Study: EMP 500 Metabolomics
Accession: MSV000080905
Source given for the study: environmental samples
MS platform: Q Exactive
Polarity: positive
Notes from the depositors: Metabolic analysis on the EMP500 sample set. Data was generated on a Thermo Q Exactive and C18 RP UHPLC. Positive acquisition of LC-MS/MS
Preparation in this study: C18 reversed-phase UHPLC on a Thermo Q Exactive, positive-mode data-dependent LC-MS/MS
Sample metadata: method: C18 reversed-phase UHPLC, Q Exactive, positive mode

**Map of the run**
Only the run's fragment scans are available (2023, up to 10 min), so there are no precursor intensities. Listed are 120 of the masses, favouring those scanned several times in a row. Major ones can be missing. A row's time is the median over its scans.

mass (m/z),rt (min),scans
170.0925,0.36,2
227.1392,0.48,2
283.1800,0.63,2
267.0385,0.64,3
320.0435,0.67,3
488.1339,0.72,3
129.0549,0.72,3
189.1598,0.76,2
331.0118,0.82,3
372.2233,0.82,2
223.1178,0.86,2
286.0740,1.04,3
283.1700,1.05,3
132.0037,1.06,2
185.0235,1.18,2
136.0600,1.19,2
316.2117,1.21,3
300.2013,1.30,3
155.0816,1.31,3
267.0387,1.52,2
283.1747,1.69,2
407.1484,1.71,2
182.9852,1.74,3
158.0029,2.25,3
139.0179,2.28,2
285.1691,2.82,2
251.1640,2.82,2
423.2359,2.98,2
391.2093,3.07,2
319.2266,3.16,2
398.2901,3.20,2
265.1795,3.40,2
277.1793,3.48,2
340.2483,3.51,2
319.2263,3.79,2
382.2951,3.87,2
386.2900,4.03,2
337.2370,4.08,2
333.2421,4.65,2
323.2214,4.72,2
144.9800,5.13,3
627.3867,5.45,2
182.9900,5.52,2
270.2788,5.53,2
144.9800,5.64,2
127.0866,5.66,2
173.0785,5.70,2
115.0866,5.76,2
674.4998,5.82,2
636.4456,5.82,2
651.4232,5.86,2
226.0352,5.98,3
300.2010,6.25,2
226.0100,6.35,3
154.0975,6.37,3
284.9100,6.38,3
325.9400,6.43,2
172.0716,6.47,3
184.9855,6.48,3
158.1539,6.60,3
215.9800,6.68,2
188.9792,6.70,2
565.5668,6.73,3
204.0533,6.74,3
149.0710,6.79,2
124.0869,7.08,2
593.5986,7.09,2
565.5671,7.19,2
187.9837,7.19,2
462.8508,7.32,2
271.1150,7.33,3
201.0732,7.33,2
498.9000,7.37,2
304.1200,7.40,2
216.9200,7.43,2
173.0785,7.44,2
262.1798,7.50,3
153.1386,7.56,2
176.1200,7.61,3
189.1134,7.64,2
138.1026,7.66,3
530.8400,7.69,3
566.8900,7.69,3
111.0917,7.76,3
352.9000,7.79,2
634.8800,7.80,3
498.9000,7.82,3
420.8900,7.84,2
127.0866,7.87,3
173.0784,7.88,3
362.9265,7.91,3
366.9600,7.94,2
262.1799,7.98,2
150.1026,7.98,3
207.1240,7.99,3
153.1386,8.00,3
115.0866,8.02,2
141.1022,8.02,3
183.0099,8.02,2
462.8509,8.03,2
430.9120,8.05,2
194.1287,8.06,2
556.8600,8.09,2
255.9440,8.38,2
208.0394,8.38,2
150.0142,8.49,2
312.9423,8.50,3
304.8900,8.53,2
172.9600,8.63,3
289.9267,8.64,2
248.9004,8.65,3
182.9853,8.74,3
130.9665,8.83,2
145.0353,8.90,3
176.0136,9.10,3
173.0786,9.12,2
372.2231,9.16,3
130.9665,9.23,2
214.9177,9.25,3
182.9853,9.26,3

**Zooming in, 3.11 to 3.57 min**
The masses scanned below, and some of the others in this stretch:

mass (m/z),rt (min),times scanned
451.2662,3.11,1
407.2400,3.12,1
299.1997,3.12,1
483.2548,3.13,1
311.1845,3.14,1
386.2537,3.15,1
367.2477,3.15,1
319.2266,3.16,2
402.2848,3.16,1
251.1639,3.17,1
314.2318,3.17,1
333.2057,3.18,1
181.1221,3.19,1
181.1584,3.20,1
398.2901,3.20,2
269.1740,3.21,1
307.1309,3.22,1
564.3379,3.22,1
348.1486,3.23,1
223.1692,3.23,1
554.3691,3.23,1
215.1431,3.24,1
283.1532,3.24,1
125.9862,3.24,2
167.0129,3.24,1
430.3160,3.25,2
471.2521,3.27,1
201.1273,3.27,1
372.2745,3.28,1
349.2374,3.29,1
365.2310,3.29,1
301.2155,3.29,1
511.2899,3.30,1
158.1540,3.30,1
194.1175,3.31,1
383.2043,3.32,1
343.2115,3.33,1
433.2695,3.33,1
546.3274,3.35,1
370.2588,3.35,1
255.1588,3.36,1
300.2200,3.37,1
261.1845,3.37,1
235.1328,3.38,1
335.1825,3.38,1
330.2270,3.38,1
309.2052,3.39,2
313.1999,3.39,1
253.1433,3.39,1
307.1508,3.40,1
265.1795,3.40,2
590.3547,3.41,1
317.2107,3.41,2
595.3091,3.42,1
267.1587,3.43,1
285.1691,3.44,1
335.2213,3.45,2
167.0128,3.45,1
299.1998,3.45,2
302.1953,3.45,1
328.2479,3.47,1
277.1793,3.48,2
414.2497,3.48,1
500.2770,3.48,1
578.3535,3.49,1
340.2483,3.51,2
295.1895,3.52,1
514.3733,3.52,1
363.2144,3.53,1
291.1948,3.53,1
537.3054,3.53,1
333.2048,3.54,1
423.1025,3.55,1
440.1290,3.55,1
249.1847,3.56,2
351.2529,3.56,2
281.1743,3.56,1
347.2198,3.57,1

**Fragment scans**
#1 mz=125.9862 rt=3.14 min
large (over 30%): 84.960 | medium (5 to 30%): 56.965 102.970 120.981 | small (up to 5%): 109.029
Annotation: Reads as calcium adduct ion (CaC3H4NO2+). Confidence 0.65.

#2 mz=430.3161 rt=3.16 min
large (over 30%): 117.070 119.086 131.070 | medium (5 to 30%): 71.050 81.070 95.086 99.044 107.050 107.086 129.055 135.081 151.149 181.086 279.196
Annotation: Likely formula C23H40O6 ([M+NH4]+, ion C23H44NO6+). A better scan would help confirm this. Confidence 0.81.
Assigned peaks: 71.050 C4H7O+; 81.070 C6H9+; 95.086 C7H11+; 99.044 C5H7O2+; 107.050 C7H7O+; 107.086 C8H11+; 117.070 C9H9+; 119.086 C9H11+; 129.055 C6H9O3+; 131.070 C6H11O3+; 135.081 C9H11O+; 151.149 C11H19+; 181.086 C10H13O3+

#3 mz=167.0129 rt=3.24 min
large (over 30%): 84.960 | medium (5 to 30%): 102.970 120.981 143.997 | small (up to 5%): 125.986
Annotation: Reads as inorganic or metal-containing ion. Confidence 0.80.

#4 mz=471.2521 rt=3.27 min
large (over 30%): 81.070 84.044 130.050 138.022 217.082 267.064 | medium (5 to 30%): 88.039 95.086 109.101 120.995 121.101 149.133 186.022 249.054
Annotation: Likely formula C23H38N2O6S ([M+H]+, ion C23H39N2O6S+). Confidence 0.98. Likely class: Prenol lipids.
Assigned peaks: 81.070 C6H9+; 84.044 C4H6NO+; 88.039 C3H6NO2+; 95.086 C7H11+; 109.101 C8H13+; 120.995 C3H5O3S+; 121.101 C9H13+; 130.050 C5H8NO3+; 138.022 C3H8NO3S+; 149.133 C11H17+; 186.022 C7H8NO3S+; 217.082 C8H13N2O5+; 267.064 C8H15N2O6S+

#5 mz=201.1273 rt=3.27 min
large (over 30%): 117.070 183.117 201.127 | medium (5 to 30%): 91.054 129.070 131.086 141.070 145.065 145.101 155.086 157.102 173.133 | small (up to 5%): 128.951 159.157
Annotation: The ion is C14H17O+. Confidence 1.00.
Assigned peaks: 91.054 C7H7+; 117.070 C9H9+ (C5H8O lost); 129.070 C10H9+ (C4H8O lost); 131.086 C10H11+ (C4H6O lost); 141.070 C11H9+ (C3H8O lost); 145.065 C10H9O+ (C4H8 lost); 145.101 C11H13+ (C3H4O lost); 155.086 C12H11+ (C2H6O lost); 157.102 C12H13+ (C2H4O lost); 173.133 C13H17+ (CO lost); 183.117 C14H15+ (H2O lost); 201.127 C14H17O+ (precursor)

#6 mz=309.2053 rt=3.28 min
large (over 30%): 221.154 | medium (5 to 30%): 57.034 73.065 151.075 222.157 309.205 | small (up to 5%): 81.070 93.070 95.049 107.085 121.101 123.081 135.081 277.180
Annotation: Best ion formula, uncertain: C18H29O4+. Confidence 0.90.
Assigned peaks: 57.034 C3H5O+; 73.065 C4H9O+; 135.081 C9H11O+; 151.075 C9H11O2+; 221.154 C14H21O2+ (C4H8O2 lost); 277.180 C17H25O3+ (CH4O lost); 309.205 C18H29O4+ (precursor)

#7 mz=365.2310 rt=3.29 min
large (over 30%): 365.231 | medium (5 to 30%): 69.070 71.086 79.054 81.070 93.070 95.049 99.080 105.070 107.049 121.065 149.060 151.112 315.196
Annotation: The ion is C21H33O5+. Confidence 0.99.
Assigned peaks: 69.070 C5H9+; 71.086 C5H11+; 79.054 C6H7+; 81.070 C6H9+; 93.070 C7H9+; 95.049 C6H7O+; 99.080 C6H11O+; 105.070 C8H9+; 107.049 C7H7O+; 121.065 C8H9O+; 149.060 C9H9O2+; 151.112 C10H15O+; 315.196 C20H27O3+; 365.231 C21H33O5+ (precursor)

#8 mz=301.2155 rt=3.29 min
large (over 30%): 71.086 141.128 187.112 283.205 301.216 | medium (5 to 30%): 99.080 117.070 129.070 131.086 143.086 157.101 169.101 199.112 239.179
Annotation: The ion is C20H29O2+. Confidence 0.99.
Assigned peaks: 71.086 C5H11+; 99.080 C6H11O+; 117.070 C9H9+; 129.070 C10H9+; 131.086 C10H11+; 141.128 C9H17O+; 143.086 C11H11+; 157.101 C12H13+; 169.101 C13H13+; 187.112 C13H15O+; 199.112 C14H15O+; 239.179 C18H23+ (C2H6O2 lost); 283.205 C20H27O+ (H2O lost); 301.216 C20H29O2+ (precursor)

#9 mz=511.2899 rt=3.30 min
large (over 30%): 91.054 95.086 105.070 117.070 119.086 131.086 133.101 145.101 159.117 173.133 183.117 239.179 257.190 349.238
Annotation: A weak lead: MGMG 18:5, C27H42O9, [M+H]+. Confidence 0.67.
Assigned peaks: 91.054 C7H7+; 95.086 C7H11+; 105.070 C8H9+; 117.070 C9H9+; 119.086 C9H11+; 131.086 C10H11+; 133.101 C10H13+; 145.101 C11H13+; 159.117 C12H15+; 173.133 C13H17+; 183.117 C14H15+; 239.179 C18H23+; 257.190 C18H25O+; 349.238 C21H33O4+

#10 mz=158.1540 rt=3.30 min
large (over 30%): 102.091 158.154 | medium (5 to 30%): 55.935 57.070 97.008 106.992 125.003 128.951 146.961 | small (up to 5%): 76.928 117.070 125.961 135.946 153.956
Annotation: Likely formula C9H19NO ([M+H]+, ion C9H20NO+).

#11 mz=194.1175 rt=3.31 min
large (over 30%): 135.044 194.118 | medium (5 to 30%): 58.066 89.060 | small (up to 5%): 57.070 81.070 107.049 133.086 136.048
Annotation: Likely formula C11H16NO2 ([M]+, ion C11H16NO2+). Confidence 0.87.
Assigned peaks: 57.070 C4H9+; 58.066 C3H8N+; 107.049 C7H7O+ (C4H9NO lost); 135.044 C8H7O2+ (C3H9N lost); 194.118 C11H16NO2+ (precursor)
Chance of each structure for C11H16NO2 [M]+: 57% (4-carboxyphenyl)methyl-trimethylazanium, C[N+](C)(C)Cc1ccc(C(=O)O)cc1; 6% (3-carboxyphenyl)methyl-trimethylazanium, C[N+](C)(C)Cc1cccc(C(=O)O)c1; 37% not listed

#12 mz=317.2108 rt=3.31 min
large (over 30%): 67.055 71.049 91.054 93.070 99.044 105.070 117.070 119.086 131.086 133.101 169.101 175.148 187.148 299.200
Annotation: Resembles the [M+H-H2O]+ spectrum of FA 20:4;O (m/z 303.2319); the precursor differs by +O -H2. (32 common, 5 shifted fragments) Ion formula C20H29O3+. Probably CH2 oxidized to a carbonyl; the site is not known. The scaffold is a hypothesis.
Assigned peaks: 67.055 C5H7+; 71.049 C4H7O+; 91.054 C7H7+; 93.070 C7H9+; 105.070 C8H9+; 117.070 C9H9+; 119.086 C9H11+; 131.086 C10H11+; 133.101 C10H13+; 169.101 C13H13+; 175.148 C13H19+; 187.148 C14H19+; 299.200 C20H27O2+ (H2O lost)

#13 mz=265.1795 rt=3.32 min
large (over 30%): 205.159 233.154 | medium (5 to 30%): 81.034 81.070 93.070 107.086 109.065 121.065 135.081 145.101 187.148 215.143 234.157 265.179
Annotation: The ion is C16H25O3+. Confidence 1.00.
Assigned peaks: 81.034 C5H5O+; 81.070 C6H9+; 93.070 C7H9+; 107.086 C8H11+; 109.065 C7H9O+; 121.065 C8H9O+; 135.081 C9H11O+; 145.101 C11H13+; 187.148 C14H19+ (C2H6O3 lost); 205.159 C14H21O+ (C2H4O2 lost); 215.143 C15H19O+; 233.154 C15H21O2+ (CH4O lost); 265.179 C16H25O3+ (precursor)

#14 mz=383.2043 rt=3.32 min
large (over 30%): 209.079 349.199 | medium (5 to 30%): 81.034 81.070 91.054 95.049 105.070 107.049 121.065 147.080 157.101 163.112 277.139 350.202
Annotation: Best ion formula, uncertain: C18H32NaO7+. This spectrum alone may not be enough to confirm it. Confidence 0.53.
Assigned peaks: 81.034 C5H5O+; 81.070 C6H9+; 91.054 C7H7+; 95.049 C6H7O+; 105.070 C8H9+; 107.049 C7H7O+; 121.065 C8H9O+; 147.080 C10H11O+; 157.101 C12H13+; 163.112 C11H15O+; 209.079 C9H14NaO4+; 277.139 C14H22NaO4+
Chance of each structure for C18H32O7 [M+Na]+: 26% Tributyl citrate, CCCCOC(=O)CC(O)(CC(=O)OCCCC)C(=O)OCCCC; 4% tris(2-methylpropyl) 2-hydroxypropane-1,2,3-tricarboxylate, CC(C)COC(=O)CC(O)(CC(=O)OCC(C)C)C(=O)OCC(C)C; 4% dibutyl 2-(1-butylperoxyethenyl)-2-hydroxybutanedioate, C=C(OOCCCC)C(O)(CC(=O)OCCCC)C(=O)OCCCC; 66% not listed

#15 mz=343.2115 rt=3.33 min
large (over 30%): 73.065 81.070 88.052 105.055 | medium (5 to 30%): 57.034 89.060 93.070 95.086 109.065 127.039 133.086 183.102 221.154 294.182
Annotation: Best ion formula, uncertain: C18H31O6+. Confidence 0.87.
Assigned peaks: 57.034 C3H5O+; 73.065 C4H9O+; 81.070 C6H9+; 89.060 C4H9O2+; 93.070 C7H9+; 95.086 C7H11+; 105.055 C4H9O3+; 109.065 C7H9O+; 127.039 C6H7O3+; 133.086 C6H13O3+; 183.102 C10H15O3+; 221.154 C14H21O2+; 294.182 C17H26O4+•

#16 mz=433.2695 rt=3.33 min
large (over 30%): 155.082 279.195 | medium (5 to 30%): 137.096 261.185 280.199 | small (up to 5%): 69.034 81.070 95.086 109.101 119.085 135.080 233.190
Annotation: Formula candidates: C24H37N2O5+, score 0.27.

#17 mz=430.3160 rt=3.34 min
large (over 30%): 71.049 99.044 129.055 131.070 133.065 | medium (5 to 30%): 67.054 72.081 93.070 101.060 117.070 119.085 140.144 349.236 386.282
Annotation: Best ion formula, uncertain: C23H44NO6+. Confidence 0.76.
Assigned peaks: 67.054 C5H7+; 71.049 C4H7O+; 93.070 C7H9+; 99.044 C5H7O2+; 101.060 C5H9O2+; 117.070 C9H9+; 119.085 C9H11+; 129.055 C6H9O3+; 131.070 C6H11O3+; 133.065 C9H9O+; 349.236 C21H33O4+

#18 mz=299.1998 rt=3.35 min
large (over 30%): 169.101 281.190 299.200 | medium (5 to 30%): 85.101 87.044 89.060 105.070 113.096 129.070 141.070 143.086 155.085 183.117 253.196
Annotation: The ion is C20H27O2+. Confidence 1.00.
Assigned peaks: 85.101 C6H13+; 87.044 C4H7O2+; 105.070 C8H9+; 113.096 C7H13O+; 129.070 C10H9+; 141.070 C11H9+; 143.086 C11H11+; 155.085 C12H11+; 169.101 C13H13+; 183.117 C14H15+; 253.196 C19H25+ (CH2O2 lost); 281.190 C20H25O+ (H2O lost); 299.200 C20H27O2+ (precursor)
Chance of each structure for C20H28O3 [M+H-H2O]+: 30% 15-deoxy-PGJ2, CCCCCC=CC=C1C(=O)C=CC1CC=CCCCC(=O)O; 70% not listed

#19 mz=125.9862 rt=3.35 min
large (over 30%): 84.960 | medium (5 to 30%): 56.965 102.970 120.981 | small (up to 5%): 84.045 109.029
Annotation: Reads as calcium adduct ion (CaC3H4NO2+). Confidence 0.65.

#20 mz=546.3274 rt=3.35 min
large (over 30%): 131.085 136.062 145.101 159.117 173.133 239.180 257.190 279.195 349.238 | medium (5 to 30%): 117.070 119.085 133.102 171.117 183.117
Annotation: Likely formula C27H44O10 ([M+NH4]+, ion C27H48NO10+). Confidence 0.97.
Assigned peaks: 117.070 C9H9+; 119.085 C9H11+; 131.085 C10H11+; 133.102 C10H13+; 145.101 C11H13+; 159.117 C12H15+; 171.117 C13H15+; 173.133 C13H17+; 183.117 C14H15+; 239.180 C18H23+; 257.190 C18H25O+; 279.195 C17H27O3+; 349.238 C21H33O4+

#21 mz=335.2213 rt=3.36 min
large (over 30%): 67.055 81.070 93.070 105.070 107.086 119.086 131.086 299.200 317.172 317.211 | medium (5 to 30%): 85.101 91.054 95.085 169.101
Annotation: The ion is C20H31O4+. Confidence 1.00.
Assigned peaks: 67.055 C5H7+; 81.070 C6H9+; 85.101 C6H13+; 91.054 C7H7+; 93.070 C7H9+; 95.085 C7H11+; 105.070 C8H9+; 107.086 C8H11+; 119.086 C9H11+; 131.086 C10H11+; 169.101 C13H13+; 299.200 C20H27O2+ (2 H2O lost); 317.211 C20H29O3+ (H2O lost)

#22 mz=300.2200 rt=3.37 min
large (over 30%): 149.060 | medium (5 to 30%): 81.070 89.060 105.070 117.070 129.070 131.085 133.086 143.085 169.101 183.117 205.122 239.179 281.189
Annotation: Low-mass fragments fit 89.060 C4H9O2+, 81.070 C6H9+. Commonly read as 89.060 (polyethylene glycol unit), though other structures fit.

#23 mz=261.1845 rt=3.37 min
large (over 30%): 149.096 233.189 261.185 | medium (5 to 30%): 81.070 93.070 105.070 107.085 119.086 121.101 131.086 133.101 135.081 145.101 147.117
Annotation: Neutral losses: CO to 233.189. Low-mass fragments fit 147.117 C11H15+, 145.101 C11H13+, 133.101 C10H13+, 131.086 C10H11+, 121.101 C9H13+, 119.086 C9H11+, 107.085 C8H11+, 105.070 C8H9+, 93.070 C7H9+, 81.070 C6H9+.

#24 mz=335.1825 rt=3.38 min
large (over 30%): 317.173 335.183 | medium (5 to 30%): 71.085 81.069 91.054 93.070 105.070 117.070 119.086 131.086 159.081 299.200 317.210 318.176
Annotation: Likely formula C17H28O5 ([M+Na]+, ion C17H28NaO5+). Confidence 0.76.
Assigned peaks: 71.085 C5H11+; 81.069 C6H9+; 91.054 C7H7+; 93.070 C7H9+; 105.070 C8H9+; 117.070 C9H9+; 119.086 C9H11+; 131.086 C10H11+; 159.081 C11H11O+; 317.173 C17H26NaO4+ (H2O lost); 335.183 C17H28NaO5+ (precursor)

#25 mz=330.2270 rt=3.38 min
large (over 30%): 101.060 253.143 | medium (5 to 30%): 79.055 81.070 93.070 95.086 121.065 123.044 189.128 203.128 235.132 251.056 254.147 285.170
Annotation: Elutes with scan 24, and the two masses fit one molecule, C17H28O5, as [M+Na]+ there and [M+NH4]+ here. The ion is then C17H32NO5+.
Assigned peaks: 79.055 C6H7+; 81.070 C6H9+; 93.070 C7H9+; 95.086 C7H11+; 101.060 C5H9O2+; 121.065 C8H9O+; 123.044 C7H7O2+; 203.128 C10H19O4+; 235.132 C14H19O3+; 253.143 C14H21O4+; 285.170 C15H25O5+ (C2H7N lost)

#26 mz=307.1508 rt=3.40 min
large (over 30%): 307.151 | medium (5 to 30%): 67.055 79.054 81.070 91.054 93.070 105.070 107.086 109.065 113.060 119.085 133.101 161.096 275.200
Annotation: Best ion formula, uncertain: C15H24NaO5+. Another ion of the same compound would help confirm this. Confidence 0.85.
Assigned peaks: 67.055 C5H7+; 79.054 C6H7+; 81.070 C6H9+; 91.054 C7H7+; 93.070 C7H9+; 105.070 C8H9+; 107.086 C8H11+; 109.065 C7H9O+; 113.060 C6H9O2+; 119.085 C9H11+; 133.101 C10H13+; 161.096 C11H13O+; 307.151 C15H24NaO5+ (precursor)

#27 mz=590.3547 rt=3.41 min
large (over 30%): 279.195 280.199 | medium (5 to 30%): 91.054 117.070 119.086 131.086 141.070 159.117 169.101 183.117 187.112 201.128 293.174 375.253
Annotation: Likely formula C29H48O11 ([M+NH4]+, ion C29H52NO11+). A better scan would help confirm this. Confidence 0.70.
Assigned peaks: 91.054 C7H7+; 117.070 C9H9+; 119.086 C9H11+; 131.086 C10H11+; 141.070 C11H9+; 159.117 C12H15+; 169.101 C13H13+; 183.117 C14H15+; 187.112 C13H15O+; 201.128 C14H17O+; 279.195 C17H27O3+; 293.174 C17H25O4+

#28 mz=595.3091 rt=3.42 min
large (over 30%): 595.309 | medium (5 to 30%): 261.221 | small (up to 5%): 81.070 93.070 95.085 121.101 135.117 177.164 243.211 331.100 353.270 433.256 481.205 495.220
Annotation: Comes out with scan 27, and together they fit one molecule, C29H48O11, as [M+NH4]+ there and [M+Na]+ here. Without that clue: Neutral losses: C6H10O5 to 433.256. Low-mass fragments fit 135.117 C10H15+, 121.101 C9H13+, 95.085 C7H11+, 93.070 C7H9+, 81.070 C6H9+. Formula candidates: C29H48NaO11+, score 0.13.

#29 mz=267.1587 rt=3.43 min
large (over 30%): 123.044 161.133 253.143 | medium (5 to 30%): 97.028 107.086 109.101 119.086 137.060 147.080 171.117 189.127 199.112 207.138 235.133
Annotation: Likely formula C15H22O4 ([M+H]+, ion C15H23O4+). Confidence 0.88.
Assigned peaks: 97.028 C5H5O2+; 107.086 C8H11+; 109.101 C8H13+; 119.086 C9H11+; 123.044 C7H7O2+; 137.060 C8H9O2+; 147.080 C10H11O+; 161.133 C12H17+; 171.117 C13H15+; 189.127 C13H17O+ (C2H6O3 lost); 199.112 C14H15O+; 207.138 C13H19O2+ (C2H4O2 lost); 235.133 C14H19O3+ (CH4O lost); 253.143 C14H21O4+ (CH2 lost)

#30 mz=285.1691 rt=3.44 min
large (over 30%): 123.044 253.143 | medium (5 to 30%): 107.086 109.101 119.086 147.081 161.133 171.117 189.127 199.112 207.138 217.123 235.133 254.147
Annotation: Likely formula C15H24O5 ([M+H]+, ion C15H25O5+). Confidence 0.98.
Assigned peaks: 107.086 C8H11+; 109.101 C8H13+; 119.086 C9H11+; 123.044 C7H7O2+; 147.081 C10H11O+; 161.133 C12H17+; 171.117 C13H15+; 189.127 C13H17O+; 199.112 C14H15O+; 207.138 C13H19O2+ (C2H6O3 lost); 217.123 C14H17O2+; 235.133 C14H19O3+; 253.143 C14H21O4+ (CH4O lost)

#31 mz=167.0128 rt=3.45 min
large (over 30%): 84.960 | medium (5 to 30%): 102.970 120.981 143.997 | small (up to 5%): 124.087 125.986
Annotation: Reads as calcium adduct ion (CaC5H7N2O2+). Confidence 0.89.

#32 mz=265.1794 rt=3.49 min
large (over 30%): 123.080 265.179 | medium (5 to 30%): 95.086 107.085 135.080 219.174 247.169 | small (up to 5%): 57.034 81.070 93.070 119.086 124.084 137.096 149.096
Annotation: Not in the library, but it fragments like 1,2-Dihydro-alpha-santonin (CC1=C2C3OC(=O)C(C)C3CCC2(C)CCC1=O) offset by +16.0313 = +CH4. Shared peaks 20, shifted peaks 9. Likely C16H24O3, observed as [M+H]+. The formula is firmer than the structure.
Assigned peaks: 81.070 C6H9+; 93.070 C7H9+; 95.086 C7H11+; 107.085 C8H11+; 119.086 C9H11+; 123.080 C8H11O+; 135.080 C9H11O+; 137.096 C9H13O+; 219.174 C15H23O+ (CH2O2 lost); 247.169 C16H23O2+ (H2O lost); 265.179 C16H25O3+ (precursor)

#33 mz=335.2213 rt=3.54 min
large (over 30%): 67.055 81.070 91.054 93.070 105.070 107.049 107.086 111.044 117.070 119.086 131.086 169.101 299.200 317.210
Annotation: Likely formula C20H30O4 ([M+H]+, ion C20H31O4+). Confidence 0.75.
Assigned peaks: 67.055 C5H7+; 81.070 C6H9+; 91.054 C7H7+; 93.070 C7H9+; 105.070 C8H9+; 107.049 C7H7O+; 107.086 C8H11+; 111.044 C6H7O2+; 117.070 C9H9+; 119.086 C9H11+; 131.086 C10H11+; 169.101 C13H13+; 299.200 C20H27O2+ (2 H2O lost); 317.210 C20H29O3+ (H2O lost)

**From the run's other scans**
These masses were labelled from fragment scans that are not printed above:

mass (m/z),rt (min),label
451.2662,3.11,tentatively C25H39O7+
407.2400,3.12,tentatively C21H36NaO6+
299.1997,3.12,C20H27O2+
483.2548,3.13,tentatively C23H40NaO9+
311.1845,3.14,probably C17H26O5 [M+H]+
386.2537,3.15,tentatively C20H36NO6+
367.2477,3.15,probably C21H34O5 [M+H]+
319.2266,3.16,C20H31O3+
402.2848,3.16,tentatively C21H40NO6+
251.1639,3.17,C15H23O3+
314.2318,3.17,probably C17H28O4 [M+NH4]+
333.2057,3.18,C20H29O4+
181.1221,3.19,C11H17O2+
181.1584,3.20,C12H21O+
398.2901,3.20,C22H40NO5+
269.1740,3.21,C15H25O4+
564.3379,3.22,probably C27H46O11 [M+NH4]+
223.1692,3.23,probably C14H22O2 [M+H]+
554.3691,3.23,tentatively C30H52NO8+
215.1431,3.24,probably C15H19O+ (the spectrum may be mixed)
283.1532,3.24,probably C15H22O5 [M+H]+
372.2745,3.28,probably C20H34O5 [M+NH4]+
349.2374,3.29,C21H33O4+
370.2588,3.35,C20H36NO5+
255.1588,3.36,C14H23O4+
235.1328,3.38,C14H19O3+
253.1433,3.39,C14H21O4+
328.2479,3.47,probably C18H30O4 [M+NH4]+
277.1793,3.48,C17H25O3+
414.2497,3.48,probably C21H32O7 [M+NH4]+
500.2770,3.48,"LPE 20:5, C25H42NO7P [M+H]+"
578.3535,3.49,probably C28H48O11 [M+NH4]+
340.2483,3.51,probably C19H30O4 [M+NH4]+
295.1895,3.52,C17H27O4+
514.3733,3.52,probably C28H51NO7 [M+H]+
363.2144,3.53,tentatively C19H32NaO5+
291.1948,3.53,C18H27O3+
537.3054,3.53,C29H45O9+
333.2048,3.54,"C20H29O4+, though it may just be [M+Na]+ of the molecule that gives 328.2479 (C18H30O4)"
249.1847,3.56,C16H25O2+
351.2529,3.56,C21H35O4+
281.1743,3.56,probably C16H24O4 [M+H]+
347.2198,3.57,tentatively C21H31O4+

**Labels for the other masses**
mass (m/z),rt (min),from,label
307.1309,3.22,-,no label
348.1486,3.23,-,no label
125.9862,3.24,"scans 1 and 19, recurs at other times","probably a calcium adduct ion (perhaps background, or a peak's tail)"
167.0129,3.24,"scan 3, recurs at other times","probably an inorganic or metal-containing ion (perhaps background, or a peak's tail)"
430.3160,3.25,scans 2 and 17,probably C23H40O6 [M+NH4]+
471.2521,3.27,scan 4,probably C23H38N2O6S [M+H]+
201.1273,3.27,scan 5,C14H17O+
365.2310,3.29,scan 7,C21H33O5+
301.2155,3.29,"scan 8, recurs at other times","C20H29O2+ (perhaps background, or a peak's tail)"
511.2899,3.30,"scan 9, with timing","tentatively MGMG 18:5, C27H42O9 [M+H]+, though it may just be [M+H-H2O]+ of the molecule that gives 546.3274 (C27H44O10)"
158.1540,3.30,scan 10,probably C9H19NO [M+H]+
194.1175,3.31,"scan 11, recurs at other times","probably C11H16NO2 [M]+ (perhaps background, or a peak's tail)"
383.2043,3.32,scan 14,tentatively C18H32NaO7+
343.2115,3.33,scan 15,tentatively C18H31O6+
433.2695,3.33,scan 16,no label
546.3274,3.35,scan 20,probably C27H44O10 [M+NH4]+
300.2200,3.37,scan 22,no label
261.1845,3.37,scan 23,no label
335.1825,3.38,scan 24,probably C17H28O5 [M+Na]+
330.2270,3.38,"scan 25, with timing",probably [M+NH4]+ of the molecule that gives 335.1825 (C17H28O5)
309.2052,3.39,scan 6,tentatively C18H29O4+
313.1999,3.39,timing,probably [M+H]+ of the molecule that gives 335.1825 (C17H28O5)
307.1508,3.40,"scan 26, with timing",probably [M+Na]+ of the molecule that gives 285.1691 (C15H24O5)
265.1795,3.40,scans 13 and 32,probably C16H24O3 [M+H]+
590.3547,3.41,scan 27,probably C29H48O11 [M+NH4]+
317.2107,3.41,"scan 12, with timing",probably [M+H-H2O]+ of the molecule that gives 335.2213 (C20H30O4)
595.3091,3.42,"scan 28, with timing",probably [M+Na]+ of the molecule that gives 590.3547 (C29H48O11)
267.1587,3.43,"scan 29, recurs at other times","probably C15H22O4 [M+H]+ (perhaps background, or a peak's tail)"
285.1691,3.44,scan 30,probably C15H24O5 [M+H]+
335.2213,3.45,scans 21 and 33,probably C20H30O4 [M+H]+
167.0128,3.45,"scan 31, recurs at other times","probably a calcium adduct ion (perhaps background, or a peak's tail)"
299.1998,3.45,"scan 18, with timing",probably [M+H-2H2O]+ of the molecule that gives 335.2213 (C20H30O4)
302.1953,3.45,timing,probably [M+NH4]+ of the molecule that gives 285.1691 (C15H24O5)
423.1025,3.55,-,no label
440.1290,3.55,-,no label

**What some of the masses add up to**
- At 3.38 min, 3 masses probably come from one molecule, C17H28O5: 335.1825 [M+Na]+, 313.1999 [M+H]+ and 330.2270 [M+NH4]+.
- At 3.41 min, 2 masses probably come from one molecule, C29H48O11: 590.3547 [M+NH4]+ and 595.3091 [M+Na]+.
- At 3.44 min, 3 masses probably come from one molecule, C15H24O5: 285.1691 [M+H]+, 307.1508 [M+Na]+ and 302.1953 [M+NH4]+.
- At 3.45 min, 3 masses probably come from one molecule, C20H30O4: 335.2213 [M+H]+, 317.2107 [M+H-H2O]+ and 299.1998 [M+H-2H2O]+.